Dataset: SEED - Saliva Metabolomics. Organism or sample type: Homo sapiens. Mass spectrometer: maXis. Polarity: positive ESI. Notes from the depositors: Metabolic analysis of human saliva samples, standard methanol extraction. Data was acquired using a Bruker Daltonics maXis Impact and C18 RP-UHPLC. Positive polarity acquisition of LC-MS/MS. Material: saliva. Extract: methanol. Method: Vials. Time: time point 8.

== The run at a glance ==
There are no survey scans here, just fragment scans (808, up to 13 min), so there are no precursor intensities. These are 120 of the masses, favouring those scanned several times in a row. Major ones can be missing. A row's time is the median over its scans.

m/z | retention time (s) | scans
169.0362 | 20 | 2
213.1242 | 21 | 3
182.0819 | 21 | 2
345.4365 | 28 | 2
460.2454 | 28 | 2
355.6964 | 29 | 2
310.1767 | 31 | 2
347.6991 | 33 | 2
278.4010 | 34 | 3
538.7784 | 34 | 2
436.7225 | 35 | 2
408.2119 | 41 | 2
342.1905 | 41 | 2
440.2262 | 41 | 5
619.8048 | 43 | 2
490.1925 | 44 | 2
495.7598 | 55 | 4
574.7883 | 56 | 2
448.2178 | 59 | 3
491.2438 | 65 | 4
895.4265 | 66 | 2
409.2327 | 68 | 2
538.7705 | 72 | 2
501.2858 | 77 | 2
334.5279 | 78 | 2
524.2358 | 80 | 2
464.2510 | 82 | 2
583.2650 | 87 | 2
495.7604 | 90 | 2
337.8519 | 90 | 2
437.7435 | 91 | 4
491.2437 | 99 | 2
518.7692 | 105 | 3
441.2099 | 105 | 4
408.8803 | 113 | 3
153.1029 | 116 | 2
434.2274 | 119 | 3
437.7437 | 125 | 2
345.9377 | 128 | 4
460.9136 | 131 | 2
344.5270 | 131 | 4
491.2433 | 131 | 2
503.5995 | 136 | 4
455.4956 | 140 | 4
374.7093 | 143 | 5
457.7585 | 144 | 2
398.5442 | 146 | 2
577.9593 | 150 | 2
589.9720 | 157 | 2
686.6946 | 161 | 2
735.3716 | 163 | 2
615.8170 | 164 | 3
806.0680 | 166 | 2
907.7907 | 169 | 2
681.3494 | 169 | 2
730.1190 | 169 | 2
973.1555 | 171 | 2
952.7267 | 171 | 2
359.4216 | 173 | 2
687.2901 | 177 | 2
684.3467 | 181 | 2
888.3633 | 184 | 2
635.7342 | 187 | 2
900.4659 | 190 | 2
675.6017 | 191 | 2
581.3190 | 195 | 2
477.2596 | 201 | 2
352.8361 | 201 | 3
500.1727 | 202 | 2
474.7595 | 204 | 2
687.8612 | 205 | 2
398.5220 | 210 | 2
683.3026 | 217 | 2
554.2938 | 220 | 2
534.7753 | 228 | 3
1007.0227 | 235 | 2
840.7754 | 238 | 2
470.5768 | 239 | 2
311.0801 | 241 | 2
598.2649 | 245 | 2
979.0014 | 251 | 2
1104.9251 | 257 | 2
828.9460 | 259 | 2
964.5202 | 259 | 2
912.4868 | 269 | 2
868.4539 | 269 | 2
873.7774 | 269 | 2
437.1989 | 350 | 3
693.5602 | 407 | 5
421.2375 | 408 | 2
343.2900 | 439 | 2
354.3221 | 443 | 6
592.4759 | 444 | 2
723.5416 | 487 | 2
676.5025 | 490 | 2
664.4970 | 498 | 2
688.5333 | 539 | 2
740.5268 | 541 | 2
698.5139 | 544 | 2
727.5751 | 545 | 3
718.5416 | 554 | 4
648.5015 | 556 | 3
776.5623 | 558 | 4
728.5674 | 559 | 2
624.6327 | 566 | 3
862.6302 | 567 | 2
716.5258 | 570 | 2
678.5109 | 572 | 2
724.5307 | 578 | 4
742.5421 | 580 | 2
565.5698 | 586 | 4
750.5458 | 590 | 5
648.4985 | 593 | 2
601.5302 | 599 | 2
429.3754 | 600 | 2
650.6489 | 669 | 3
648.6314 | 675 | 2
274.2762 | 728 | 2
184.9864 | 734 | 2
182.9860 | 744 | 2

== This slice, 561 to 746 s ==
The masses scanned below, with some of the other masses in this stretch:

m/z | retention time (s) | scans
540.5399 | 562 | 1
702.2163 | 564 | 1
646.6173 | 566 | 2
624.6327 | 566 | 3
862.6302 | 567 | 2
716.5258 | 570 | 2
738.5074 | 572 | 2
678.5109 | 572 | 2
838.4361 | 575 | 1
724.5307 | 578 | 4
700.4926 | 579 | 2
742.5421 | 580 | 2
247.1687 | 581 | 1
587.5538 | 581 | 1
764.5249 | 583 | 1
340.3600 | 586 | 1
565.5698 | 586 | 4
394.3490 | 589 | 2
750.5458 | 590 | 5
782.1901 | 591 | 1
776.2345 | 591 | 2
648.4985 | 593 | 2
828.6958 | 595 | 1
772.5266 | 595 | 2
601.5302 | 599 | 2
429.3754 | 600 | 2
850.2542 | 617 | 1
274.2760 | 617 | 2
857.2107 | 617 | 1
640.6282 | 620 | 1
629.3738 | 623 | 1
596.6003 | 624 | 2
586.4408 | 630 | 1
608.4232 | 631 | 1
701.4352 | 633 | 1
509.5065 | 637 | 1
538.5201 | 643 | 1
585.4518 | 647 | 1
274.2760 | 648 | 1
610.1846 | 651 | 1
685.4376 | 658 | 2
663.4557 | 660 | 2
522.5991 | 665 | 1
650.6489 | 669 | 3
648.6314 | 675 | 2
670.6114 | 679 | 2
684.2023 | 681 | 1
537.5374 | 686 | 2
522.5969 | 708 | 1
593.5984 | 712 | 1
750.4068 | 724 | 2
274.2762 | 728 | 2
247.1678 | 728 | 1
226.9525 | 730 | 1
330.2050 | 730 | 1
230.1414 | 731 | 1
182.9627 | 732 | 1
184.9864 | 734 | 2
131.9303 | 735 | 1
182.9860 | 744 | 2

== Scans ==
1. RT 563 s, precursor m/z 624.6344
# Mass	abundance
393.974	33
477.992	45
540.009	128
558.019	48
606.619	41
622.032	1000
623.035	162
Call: Best ion formula, uncertain: C40H82NO3+. Much of the strong signal is not assigned to this ion.

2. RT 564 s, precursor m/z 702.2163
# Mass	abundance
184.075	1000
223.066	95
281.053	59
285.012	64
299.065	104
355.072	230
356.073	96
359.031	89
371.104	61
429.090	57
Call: Likely siloxane background ion.

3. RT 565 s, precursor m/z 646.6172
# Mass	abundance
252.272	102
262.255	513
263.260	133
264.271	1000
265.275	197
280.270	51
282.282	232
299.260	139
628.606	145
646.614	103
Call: Lipid: Cer 42:3;O2 (C42H79NO3, [M+H]+). Only the total of carbons and double bonds is known.
Peaks: 646.614: precursor; 628.606: C42H78NO2+ (loss of H2O); 299.260: C18H35O3+; 282.282: C18H36NO+; 264.271: C18H34N+; 262.255: C18H32N+

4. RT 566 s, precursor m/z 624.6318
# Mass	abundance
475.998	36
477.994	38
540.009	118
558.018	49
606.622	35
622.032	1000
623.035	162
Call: Best ion formula, uncertain: C40H82NO3+. Much of the strong signal is not assigned to this ion.

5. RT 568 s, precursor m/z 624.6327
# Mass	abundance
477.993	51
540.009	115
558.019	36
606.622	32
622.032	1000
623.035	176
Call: Best ion formula, uncertain: C40H82NO3+. Much of the strong signal is not assigned to this ion.

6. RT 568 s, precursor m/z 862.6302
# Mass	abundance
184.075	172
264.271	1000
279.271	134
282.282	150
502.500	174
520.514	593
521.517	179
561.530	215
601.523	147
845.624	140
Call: Likely formula C46H87NO13 ([M+H]+, ion C46H88NO13+). Likely class: Sphingolipids.
Peaks: 845.624: C46H87NO12+•; 561.530: C37H69O3+; 520.514: C34H66NO2+; 502.500: C34H64NO+; 282.282: C18H36NO+; 279.271: C19H35O+; 264.271: C18H34N+

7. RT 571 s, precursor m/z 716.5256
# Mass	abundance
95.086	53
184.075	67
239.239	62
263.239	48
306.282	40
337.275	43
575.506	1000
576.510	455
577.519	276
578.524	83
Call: Ion formula C39H75NO8P+; adduct and structure open.
Peaks: 577.519: C37H69O4+; 575.506: C37H67O4+; 337.275: C21H37O3+; 306.282: C20H36NO+; 263.239: C18H31O+; 239.239: C16H31O+; 184.075: C5H15NO4P+; 95.086: C7H11+

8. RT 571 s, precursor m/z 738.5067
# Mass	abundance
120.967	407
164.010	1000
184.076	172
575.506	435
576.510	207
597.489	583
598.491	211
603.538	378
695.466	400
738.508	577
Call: Ion formula C39H74NNaO8P+; adduct and structure open. Likely class: Glycerophospholipids.
Peaks: 738.508: precursor; 695.466: C37H69NaO8P+ (loss of C2H5N); 184.076: C12H10NO+; 164.010: C2H8NNaO4P+

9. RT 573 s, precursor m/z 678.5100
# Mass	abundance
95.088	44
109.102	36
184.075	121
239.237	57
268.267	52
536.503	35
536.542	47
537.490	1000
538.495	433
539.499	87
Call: Ion formula C36H73NO8P+; adduct and structure open. Likely class: Glycerophospholipids.
Peaks: 537.490: C34H65O4+; 536.542: C35H70NO2+; 239.237: C16H31O+

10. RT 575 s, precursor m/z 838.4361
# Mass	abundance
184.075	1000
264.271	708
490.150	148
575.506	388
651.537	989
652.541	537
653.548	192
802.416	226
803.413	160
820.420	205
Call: Neutral losses: 2 H2O to 802.416.

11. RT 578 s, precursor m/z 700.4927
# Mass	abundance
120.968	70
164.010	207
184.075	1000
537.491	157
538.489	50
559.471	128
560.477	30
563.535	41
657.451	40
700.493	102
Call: Ion formula C36H72NNaO8P+; adduct and structure open.
Peaks: 700.493: precursor; 559.471: C34H64NaO4+; 537.491: C34H65O4+; 164.010: C2H8NNaO4P+; 120.968: C2H2O4P+

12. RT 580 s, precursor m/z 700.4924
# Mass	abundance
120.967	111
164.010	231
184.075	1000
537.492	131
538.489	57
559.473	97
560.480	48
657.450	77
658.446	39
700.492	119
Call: Best ion formula, uncertain: C36H72NNaO8P+.
Peaks: 700.492: precursor; 657.450: C34H67NaO8P+ (loss of C2H5N); 559.473: C34H64NaO4+; 537.492: C34H65O4+

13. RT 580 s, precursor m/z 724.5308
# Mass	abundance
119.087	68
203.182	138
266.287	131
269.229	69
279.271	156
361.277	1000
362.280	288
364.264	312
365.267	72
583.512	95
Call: A weak lead: PE O-36:5, C41H74NO7P, [M+H]+.
Peaks: 583.512: C39H67O3+; 361.277: C23H37O3+; 279.271: C19H35O+; 269.229: C20H29+; 266.287: C18H36N+; 119.087: C9H11+

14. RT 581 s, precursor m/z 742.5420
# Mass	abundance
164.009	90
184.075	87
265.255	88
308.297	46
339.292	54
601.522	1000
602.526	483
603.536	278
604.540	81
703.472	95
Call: Ion formula C41H77NO8P+; adduct and structure open. Likely class: Glycerophospholipids.
Peaks: 603.536: C39H71O4+; 601.522: C39H69O4+; 339.292: C21H39O3+; 308.297: C20H38NO+; 265.255: C18H33O+; 184.075: C5H15NO4P+

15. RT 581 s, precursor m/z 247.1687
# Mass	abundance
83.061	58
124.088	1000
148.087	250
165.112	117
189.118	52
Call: Best ion formula, uncertain: C12H19N6+.
Peaks: 148.087: C8H10N3+ (loss of C4H9N3); 124.088: C6H10N3+; 83.061: C4H7N2+

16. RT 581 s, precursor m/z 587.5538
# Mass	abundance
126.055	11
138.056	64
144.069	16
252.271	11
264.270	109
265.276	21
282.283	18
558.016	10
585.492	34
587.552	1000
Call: [M+Na]+ of C36H72N2O2; a weak lead is N-[2-(hexadecanoylamino)ethyl]octadecanamide, CCCCCCCCCCCCCCCCCC(=O)NCCNC(=O)CCCCCCCCCCCCCCC or something close to it. This ion alone may not settle the call.
Peaks: 587.552: precursor; 264.270: C18H34N+; 252.271: C17H34N+; 126.055: C6H8NO2+

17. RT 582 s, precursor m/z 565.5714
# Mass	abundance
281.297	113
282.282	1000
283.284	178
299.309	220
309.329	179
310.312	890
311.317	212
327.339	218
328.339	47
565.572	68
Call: Elutes with scan 16, and the two masses fit one molecule, C36H72N2O2, as [M+Na]+ there and [M+H]+ here. [M+H]+ of C36H72N2O2; probably N-[2-(hexadecanoylamino)ethyl]octadecanamide, CCCCCCCCCCCCCCCCCC(=O)NCCNC(=O)CCCCCCCCCCCCCCC or a near isomer. Likely class: Fatty Acyls.
Peaks: 565.572: precursor; 327.339: C20H43N2O+; 310.312: C20H40NO+; 309.329: C20H41N2+; 299.309: C18H39N2O+; 282.282: C18H36NO+; 281.297: C18H37N2+

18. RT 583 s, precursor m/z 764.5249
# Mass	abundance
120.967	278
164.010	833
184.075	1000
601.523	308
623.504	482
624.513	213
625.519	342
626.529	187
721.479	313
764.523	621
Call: Ion formula C41H76NNaO8P+; adduct and structure open. Likely class: Glycerophospholipids.
Peaks: 764.523: precursor; 721.479: C39H71NaO8P+ (loss of C2H5N); 164.010: C2H8NNaO4P+

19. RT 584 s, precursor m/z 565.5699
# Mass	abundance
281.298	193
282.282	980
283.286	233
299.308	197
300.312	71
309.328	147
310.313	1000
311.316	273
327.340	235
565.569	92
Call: Comes out with scan 16, and together they fit one molecule, C36H72N2O2, as [M+Na]+ there and [M+H]+ here. [M+H]+ of C36H72N2O2; probably N-[2-(hexadecanoylamino)ethyl]octadecanamide, CCCCCCCCCCCCCCCCCC(=O)NCCNC(=O)CCCCCCCCCCCCCCC or a near isomer.
Peaks: 565.569: precursor; 327.340: C20H43N2O+; 310.313: C20H40NO+; 309.328: C20H41N2+; 299.308: C18H39N2O+; 282.282: C18H36NO+; 281.298: C18H37N2+

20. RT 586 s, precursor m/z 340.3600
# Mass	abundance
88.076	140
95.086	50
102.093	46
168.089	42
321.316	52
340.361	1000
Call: Best ion formula, uncertain: C22H46NO+.
Peaks: 340.361: precursor; 102.093: C5H12NO+; 95.086: C7H11+; 88.076: C4H10NO+
Ranked candidates for C22H45NO [M+H]+: 4-octadecylmorpholine, CCCCCCCCCCCCCCCCCCN1CCOCC1 0.35; Docosanamide, CCCCCCCCCCCCCCCCCCCCCC(N)=O 0.09; not listed 0.56

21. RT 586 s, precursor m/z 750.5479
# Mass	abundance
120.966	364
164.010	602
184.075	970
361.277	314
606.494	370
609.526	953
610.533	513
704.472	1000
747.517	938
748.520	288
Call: Best ion formula, uncertain: C43H77NO7P+.
Peaks: 610.533: C37H73NO3P+; 609.526: C41H69O3+; 361.277: C23H37O3+; 184.075: C5H15NO4P+

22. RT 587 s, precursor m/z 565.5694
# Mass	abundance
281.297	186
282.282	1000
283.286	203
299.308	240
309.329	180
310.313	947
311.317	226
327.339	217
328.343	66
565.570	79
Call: Comes out with scan 16, and the two masses fit one molecule, C36H72N2O2, as [M+Na]+ there and [M+H]+ here. [M+H]+ of C36H72N2O2; probably N-[2-(hexadecanoylamino)ethyl]octadecanamide, CCCCCCCCCCCCCCCCCC(=O)NCCNC(=O)CCCCCCCCCCCCCCC or a near isomer. Likely class: Fatty Acyls.
Peaks: 565.570: precursor; 327.339: C20H43N2O+; 310.313: C20H40NO+; 309.329: C20H41N2+; 299.308: C18H39N2O+; 282.282: C18H36NO+; 281.297: C18H37N2+

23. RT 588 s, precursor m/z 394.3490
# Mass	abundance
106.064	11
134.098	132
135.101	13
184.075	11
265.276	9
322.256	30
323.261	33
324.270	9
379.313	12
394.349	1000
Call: Ion formula C28H44N+; adduct and structure open. A better scan would help confirm this.

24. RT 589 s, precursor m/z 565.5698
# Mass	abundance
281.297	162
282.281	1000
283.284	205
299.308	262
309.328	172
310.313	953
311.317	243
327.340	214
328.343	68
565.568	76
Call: Comes out with scan 16, and the two masses fit one molecule, C36H72N2O2, as [M+Na]+ there and [M+H]+ here. [M+H]+ of C36H72N2O2; probably N-[2-(hexadecanoylamino)ethyl]octadecanamide, CCCCCCCCCCCCCCCCCC(=O)NCCNC(=O)CCCCCCCCCCCCCCC or a near isomer. Likely class: Fatty Acyls.
Peaks: 565.568: precursor; 327.340: C20H43N2O+; 310.313: C20H40NO+; 309.328: C20H41N2+; 299.308: C18H39N2O+; 282.281: C18H36NO+; 281.297: C18H37N2+

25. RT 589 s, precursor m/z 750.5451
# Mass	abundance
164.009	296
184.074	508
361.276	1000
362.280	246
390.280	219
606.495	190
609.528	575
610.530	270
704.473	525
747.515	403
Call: Ion formula C43H77NO7P+; adduct and structure open.
Peaks: 609.528: C41H69O3+; 361.276: C23H37O3+; 184.074: C5H15NO4P+

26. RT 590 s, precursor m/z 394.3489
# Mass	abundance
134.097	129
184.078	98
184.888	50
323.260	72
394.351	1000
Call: [M+H]+ of C28H43N; a weak lead is DODPA, CC(C)(C)CC(C)(C)c1ccc(Nc2ccc(C(C)(C)CC(C)(C)C)cc2)cc1 or something close to it.
Peaks: 394.351: precursor; 323.260: C23H33N+•; 134.097: C9H12N+
Ranked candidates for C28H43N [M+H]+: DODPA, CC(C)(C)CC(C)(C)c1ccc(Nc2ccc(C(C)(C)CC(C)(C)C)cc2)cc1 0.46; not listed 0.54

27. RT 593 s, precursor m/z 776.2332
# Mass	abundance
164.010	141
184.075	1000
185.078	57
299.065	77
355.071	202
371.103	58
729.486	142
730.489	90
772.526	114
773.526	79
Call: Likely siloxane background ion. A better scan would help confirm this.

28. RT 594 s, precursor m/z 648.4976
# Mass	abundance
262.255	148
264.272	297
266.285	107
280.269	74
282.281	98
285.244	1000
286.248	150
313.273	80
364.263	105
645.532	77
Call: Likely formula C35H70NO7P ([M+H]+, ion C35H71NO7P+).
Peaks: 364.263: C18H39NO4P+; 313.273: C19H37O3+; 285.244: C17H33O3+; 282.281: C18H36NO+; 266.285: C18H36N+; 262.255: C18H32N+

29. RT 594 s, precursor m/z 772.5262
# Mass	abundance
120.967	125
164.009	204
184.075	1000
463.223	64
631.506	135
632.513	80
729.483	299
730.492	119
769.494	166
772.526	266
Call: Best ion formula, uncertain: C43H76NNaO7P+. Likely class: Glycerophospholipids. A better scan would help confirm this.
Peaks: 772.526: precursor; 730.492: C41H72NaO7P+•; 729.483: C41H71NaO7P+ (loss of C2H5N); 632.513: C37H72NNaO3P+; 164.009: C2H8NNaO4P+

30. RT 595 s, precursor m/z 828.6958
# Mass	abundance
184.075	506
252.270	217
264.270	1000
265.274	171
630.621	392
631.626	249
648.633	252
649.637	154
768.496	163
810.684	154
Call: C48H93NO9, [M+H]+: HexCer 42:1;O3 or an isomer (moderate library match). Only the total of carbons and double bonds is known. Class: hexosylceramide.
Peaks: 810.684: C48H92NO8+ (loss of H2O); 648.633: C42H82NO3+; 630.621: C42H80NO2+; 264.270: C18H34N+; 252.270: C17H34N+; 184.075: C12H10NO+

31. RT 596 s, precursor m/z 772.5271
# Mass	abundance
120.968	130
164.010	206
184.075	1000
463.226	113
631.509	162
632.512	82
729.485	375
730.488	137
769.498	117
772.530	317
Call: Best ion formula, uncertain: C43H76NNaO7P+.
Peaks: 772.530: precursor; 729.485: C41H71NaO7P+ (loss of C2H5N); 632.512: C37H72NNaO3P+; 164.010: C2H8NNaO4P+; 120.968: C2H2O4P+

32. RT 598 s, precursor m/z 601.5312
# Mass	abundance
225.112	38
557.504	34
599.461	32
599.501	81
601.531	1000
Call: Likely inorganic or metal-containing ion. A better scan would help confirm this.

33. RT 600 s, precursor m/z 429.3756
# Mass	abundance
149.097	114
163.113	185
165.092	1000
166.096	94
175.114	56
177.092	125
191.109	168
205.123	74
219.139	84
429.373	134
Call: Ion formula C29H49O2+; adduct and structure open. Likely class: Prenol lipids.
Peaks: 429.373: precursor; 219.139: C14H19O2+; 205.123: C13H17O2+; 191.109: C12H15O2+; 177.092: C11H13O2+; 165.092: C10H13O2+; 163.113: C11H15O+; 149.097: C10H13O+
Ranked candidates: Cc1c(C)c2c(c(C)c1O)C=CC(C)(CCCC(C)CCCC(C)CCCC(C)C)O2 as [M+H]+ 0.12; Tocopherylquinone, CC1=C(C)C(=O)C(CCC(C)(O)CCCC(C)CCCC(C)CCCC(C)C)=C(C)C1=O as [M+H-H2O]+ 0.09; Cc1c(C)c2c(c(C)c1O)CCC(C)(CCCC(C)CCCC(C)CCCC(C)(C)O)O2 as [M+H-H2O]+ 0.04; 13-hydroxy-alpha-tocopherol, Cc1c(C)c2c(c(C)c1O)CCC(C)(CCCC(C)CCCC(C)CCCC(C)CO)O2 as [M+H-H2O]+ 0.03; not listed 0.72

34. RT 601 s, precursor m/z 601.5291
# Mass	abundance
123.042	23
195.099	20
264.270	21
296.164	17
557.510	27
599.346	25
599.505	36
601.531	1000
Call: Likely inorganic or metal-containing ion. A better scan would help confirm this.

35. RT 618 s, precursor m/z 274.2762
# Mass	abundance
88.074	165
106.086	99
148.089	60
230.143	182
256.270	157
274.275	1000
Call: Ion formula C16H36NO2+; adduct and structure open.

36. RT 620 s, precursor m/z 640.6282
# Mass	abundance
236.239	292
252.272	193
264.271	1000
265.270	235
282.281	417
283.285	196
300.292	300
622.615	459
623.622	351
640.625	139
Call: A weak lead: Cer 40:0;O3, C40H81NO4, [M+H]+.
Peaks: 640.625: precursor; 622.615: C40H80NO3+ (loss of H2O); 300.292: C18H38NO2+; 282.281: C18H36NO+; 264.271: C18H34N+; 236.239: C16H30N+

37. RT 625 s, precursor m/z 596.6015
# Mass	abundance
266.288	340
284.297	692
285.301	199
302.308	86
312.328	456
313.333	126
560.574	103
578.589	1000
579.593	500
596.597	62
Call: Best ion formula, uncertain: C38H78NO3+. A better scan would help confirm this.
Peaks: 596.597: precursor; 578.589: C38H76NO2+ (loss of H2O); 312.328: C20H42NO+; 302.308: C18H40NO2+; 284.297: C18H38NO+

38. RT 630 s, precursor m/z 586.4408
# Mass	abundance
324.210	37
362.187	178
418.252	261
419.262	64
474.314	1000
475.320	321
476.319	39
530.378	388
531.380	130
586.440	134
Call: Likely formula C36H60NO3P ([M+H]+, ion C36H61NO3P+). Likely class: Benzene and substituted derivatives.
Peaks: 586.440: precursor; 530.378: C32H53NO3P+ (loss of C4H8); 474.314: C28H45NO3P+; 418.252: C24H37NO3P+; 362.187: C20H29NO3P+
Ranked candidates for C36H60NO3P [M+H]+: CCCCN(CCCC)P(=O)(Oc1ccc(C(C)(C)C)cc1C(C)(C)C)Oc1ccc(C(C)(C)C)cc1C(C)(C)C (in silico) 0.11; CC(C)(C)c1cc(C(C)(C)C)c(OP(N)(=O)Oc2c(C(C)(C)C)cc(C(C)(C)C)cc2C(C)(C)C)c(C(C)(C)C)c1 (in silico) 0.03; not listed 0.86

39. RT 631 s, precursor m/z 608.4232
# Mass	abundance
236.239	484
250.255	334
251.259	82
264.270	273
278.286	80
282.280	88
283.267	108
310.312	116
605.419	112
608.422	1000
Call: Elutes with scan 38, and the two masses fit one molecule, C36H60NO3P, as [M+H]+ there and [M+Na]+ here. The ion is then C36H60NNaO3P+.
Peaks: 608.422: precursor; 278.286: C19H36N+; 264.270: C18H34N+; 250.255: C17H32N+; 236.239: C16H30N+

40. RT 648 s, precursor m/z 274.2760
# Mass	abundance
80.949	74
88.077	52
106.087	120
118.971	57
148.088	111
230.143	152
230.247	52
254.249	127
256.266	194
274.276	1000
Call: Likely formula C16H35NO2 ([M+H]+, ion C16H36NO2+).

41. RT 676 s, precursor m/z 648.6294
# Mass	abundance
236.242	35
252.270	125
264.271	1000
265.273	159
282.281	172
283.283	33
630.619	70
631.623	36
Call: ceramide; Cer 18:1;O2/24:1; C42H81NO3; [M+H]+.
Peaks: 630.619: C42H80NO2+ (loss of H2O); 282.281: C18H36NO+; 264.271: C18H34N+; 252.270: C17H34N+

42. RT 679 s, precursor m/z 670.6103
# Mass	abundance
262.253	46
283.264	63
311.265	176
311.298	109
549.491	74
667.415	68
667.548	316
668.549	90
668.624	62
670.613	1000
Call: Comes out with scan 41, and together they fit one molecule, C42H81NO3, as [M+H]+ there and [M+Na]+ here. That would make the ion C42H81NNaO3+.

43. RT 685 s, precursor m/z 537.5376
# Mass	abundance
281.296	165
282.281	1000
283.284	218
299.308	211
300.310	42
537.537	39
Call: [M+H]+ of C34H68N2O2; a weak lead is N-[2-(hexadecanoylamino)ethyl]hexadecanamide, CCCCCCCCCCCCCCCC(=O)NCCNC(=O)CCCCCCCCCCCCCCC or something close to it. Likely class: Fatty Acyls.
Peaks: 537.537: precursor; 299.308: C18H39N2O+; 282.281: C18H36NO+; 281.296: C18H37N2+

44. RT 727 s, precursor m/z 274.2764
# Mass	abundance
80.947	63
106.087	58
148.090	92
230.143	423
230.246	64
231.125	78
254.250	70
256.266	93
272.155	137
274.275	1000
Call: Best ion formula, uncertain: C16H36NO2+.

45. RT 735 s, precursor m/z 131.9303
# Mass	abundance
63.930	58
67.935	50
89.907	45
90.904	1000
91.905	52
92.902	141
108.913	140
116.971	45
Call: Likely inorganic or metal-containing ion.

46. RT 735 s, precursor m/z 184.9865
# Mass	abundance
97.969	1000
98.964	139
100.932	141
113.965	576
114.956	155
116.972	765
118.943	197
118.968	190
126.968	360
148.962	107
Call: Likely inorganic or metal-containing ion.

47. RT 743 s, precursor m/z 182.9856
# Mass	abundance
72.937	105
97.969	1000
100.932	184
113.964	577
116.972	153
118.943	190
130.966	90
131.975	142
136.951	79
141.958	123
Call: Likely inorganic or metal-containing ion.

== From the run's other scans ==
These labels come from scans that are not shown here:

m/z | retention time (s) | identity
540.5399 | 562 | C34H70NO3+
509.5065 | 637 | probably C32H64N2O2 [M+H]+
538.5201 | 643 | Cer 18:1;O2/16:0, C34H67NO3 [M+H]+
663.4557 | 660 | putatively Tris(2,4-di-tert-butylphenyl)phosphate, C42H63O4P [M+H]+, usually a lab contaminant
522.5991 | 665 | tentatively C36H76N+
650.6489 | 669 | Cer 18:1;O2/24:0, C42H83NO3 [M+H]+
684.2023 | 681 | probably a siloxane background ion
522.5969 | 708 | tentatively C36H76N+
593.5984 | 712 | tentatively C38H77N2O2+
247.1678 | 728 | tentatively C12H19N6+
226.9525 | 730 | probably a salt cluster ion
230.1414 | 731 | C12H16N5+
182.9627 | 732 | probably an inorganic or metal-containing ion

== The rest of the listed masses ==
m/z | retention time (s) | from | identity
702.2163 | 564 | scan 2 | probably a siloxane background ion
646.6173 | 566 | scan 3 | Cer 42:3;O2, C42H79NO3 [M+H]+
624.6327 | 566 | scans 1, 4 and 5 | tentatively C40H82NO3+ (the spectrum may be mixed)
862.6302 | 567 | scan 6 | probably C46H87NO13 [M+H]+
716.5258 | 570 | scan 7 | C39H75NO8P+
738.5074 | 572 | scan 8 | C39H74NNaO8P+
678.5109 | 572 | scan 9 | C36H73NO8P+
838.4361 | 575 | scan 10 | unknown
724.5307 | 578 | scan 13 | tentatively PE O-36:5, C41H74NO7P [M+H]+
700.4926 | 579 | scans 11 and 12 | C36H72NNaO8P+
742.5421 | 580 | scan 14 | C41H77NO8P+
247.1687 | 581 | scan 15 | tentatively C12H19N6+
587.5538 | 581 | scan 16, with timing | probably [M+Na]+ of the molecule that gives 565.5698 (likely N-[2-(hexadecanoylamino)ethyl]octadecanamide or an isomer), usually a lab contaminant
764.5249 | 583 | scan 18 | C41H76NNaO8P+
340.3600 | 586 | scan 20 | tentatively C22H46NO+
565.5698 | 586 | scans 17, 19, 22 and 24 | likely N-[2-(hexadecanoylamino)ethyl]octadecanamide or an isomer, C36H72N2O2 [M+H]+, usually a lab contaminant
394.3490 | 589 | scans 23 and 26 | tentatively DODPA or an isomer, C28H43N [M+H]+, usually a lab contaminant
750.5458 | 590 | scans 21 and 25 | tentatively C43H77NO7P+
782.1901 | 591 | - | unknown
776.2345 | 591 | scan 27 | probably a siloxane background ion
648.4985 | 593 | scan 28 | probably C35H70NO7P [M+H]+
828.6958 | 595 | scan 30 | tentatively HexCer 42:1;O3 or an isomer, C48H93NO9 [M+H]+
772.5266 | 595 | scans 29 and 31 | tentatively C43H76NNaO7P+
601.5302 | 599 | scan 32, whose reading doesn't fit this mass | unknown
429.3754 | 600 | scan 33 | C29H49O2+
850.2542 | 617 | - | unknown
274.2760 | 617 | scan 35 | probably C16H36NO2+
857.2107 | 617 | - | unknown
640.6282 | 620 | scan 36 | tentatively Cer 40:0;O3, C40H81NO4 [M+H]+
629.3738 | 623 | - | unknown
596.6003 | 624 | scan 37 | tentatively C38H78NO3+
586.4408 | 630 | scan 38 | probably C36H60NO3P [M+H]+
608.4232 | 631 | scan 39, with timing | probably [M+Na]+ of the molecule that gives 586.4408 (C36H60NO3P)
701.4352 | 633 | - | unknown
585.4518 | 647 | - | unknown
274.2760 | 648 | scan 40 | probably C16H35NO2 [M+H]+
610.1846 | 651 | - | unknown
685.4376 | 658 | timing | probably [M+Na]+ of the molecule that gives 663.4557 (putatively Tris(2,4-di-tert-butylphenyl)phosphate), usually a lab contaminant
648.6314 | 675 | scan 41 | Cer 18:1;O2/24:1, C42H81NO3 [M+H]+
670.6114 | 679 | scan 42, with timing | probably [M+Na]+ of the molecule that gives 648.6314 (Cer 18:1;O2/24:1)
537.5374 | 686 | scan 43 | tentatively N-[2-(hexadecanoylamino)ethyl]hexadecanamide or an isomer, C34H68N2O2 [M+H]+, usually a lab contaminant
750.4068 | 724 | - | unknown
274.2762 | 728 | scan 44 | tentatively C16H36NO2+
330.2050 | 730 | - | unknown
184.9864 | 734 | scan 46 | probably an inorganic or metal-containing ion
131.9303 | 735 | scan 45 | probably an inorganic or metal-containing ion
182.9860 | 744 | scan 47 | probably an inorganic or metal-containing ion

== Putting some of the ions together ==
- At 586 s, 2 masses probably come from one molecule, likely N-[2-(hexadecanoylamino)ethyl]octadecanamide or an isomer (C36H72N2O2), usually a lab contaminant: 565.5698 [M+H]+ and 587.5538 [M+Na]+.
- At 630 s, 2 masses probably come from one molecule, C36H60NO3P: 586.4408 [M+H]+ and 608.4232 [M+Na]+.
- At 660 s, 2 masses probably come from one molecule, putatively Tris(2,4-di-tert-butylphenyl)phosphate (C42H63O4P), usually a lab contaminant: 663.4557 [M+H]+ and 685.4376 [M+Na]+.
- At 675 s, 2 masses probably come from one molecule, Cer 18:1;O2/24:1 (C42H81NO3): 648.6314 [M+H]+ and 670.6114 [M+Na]+.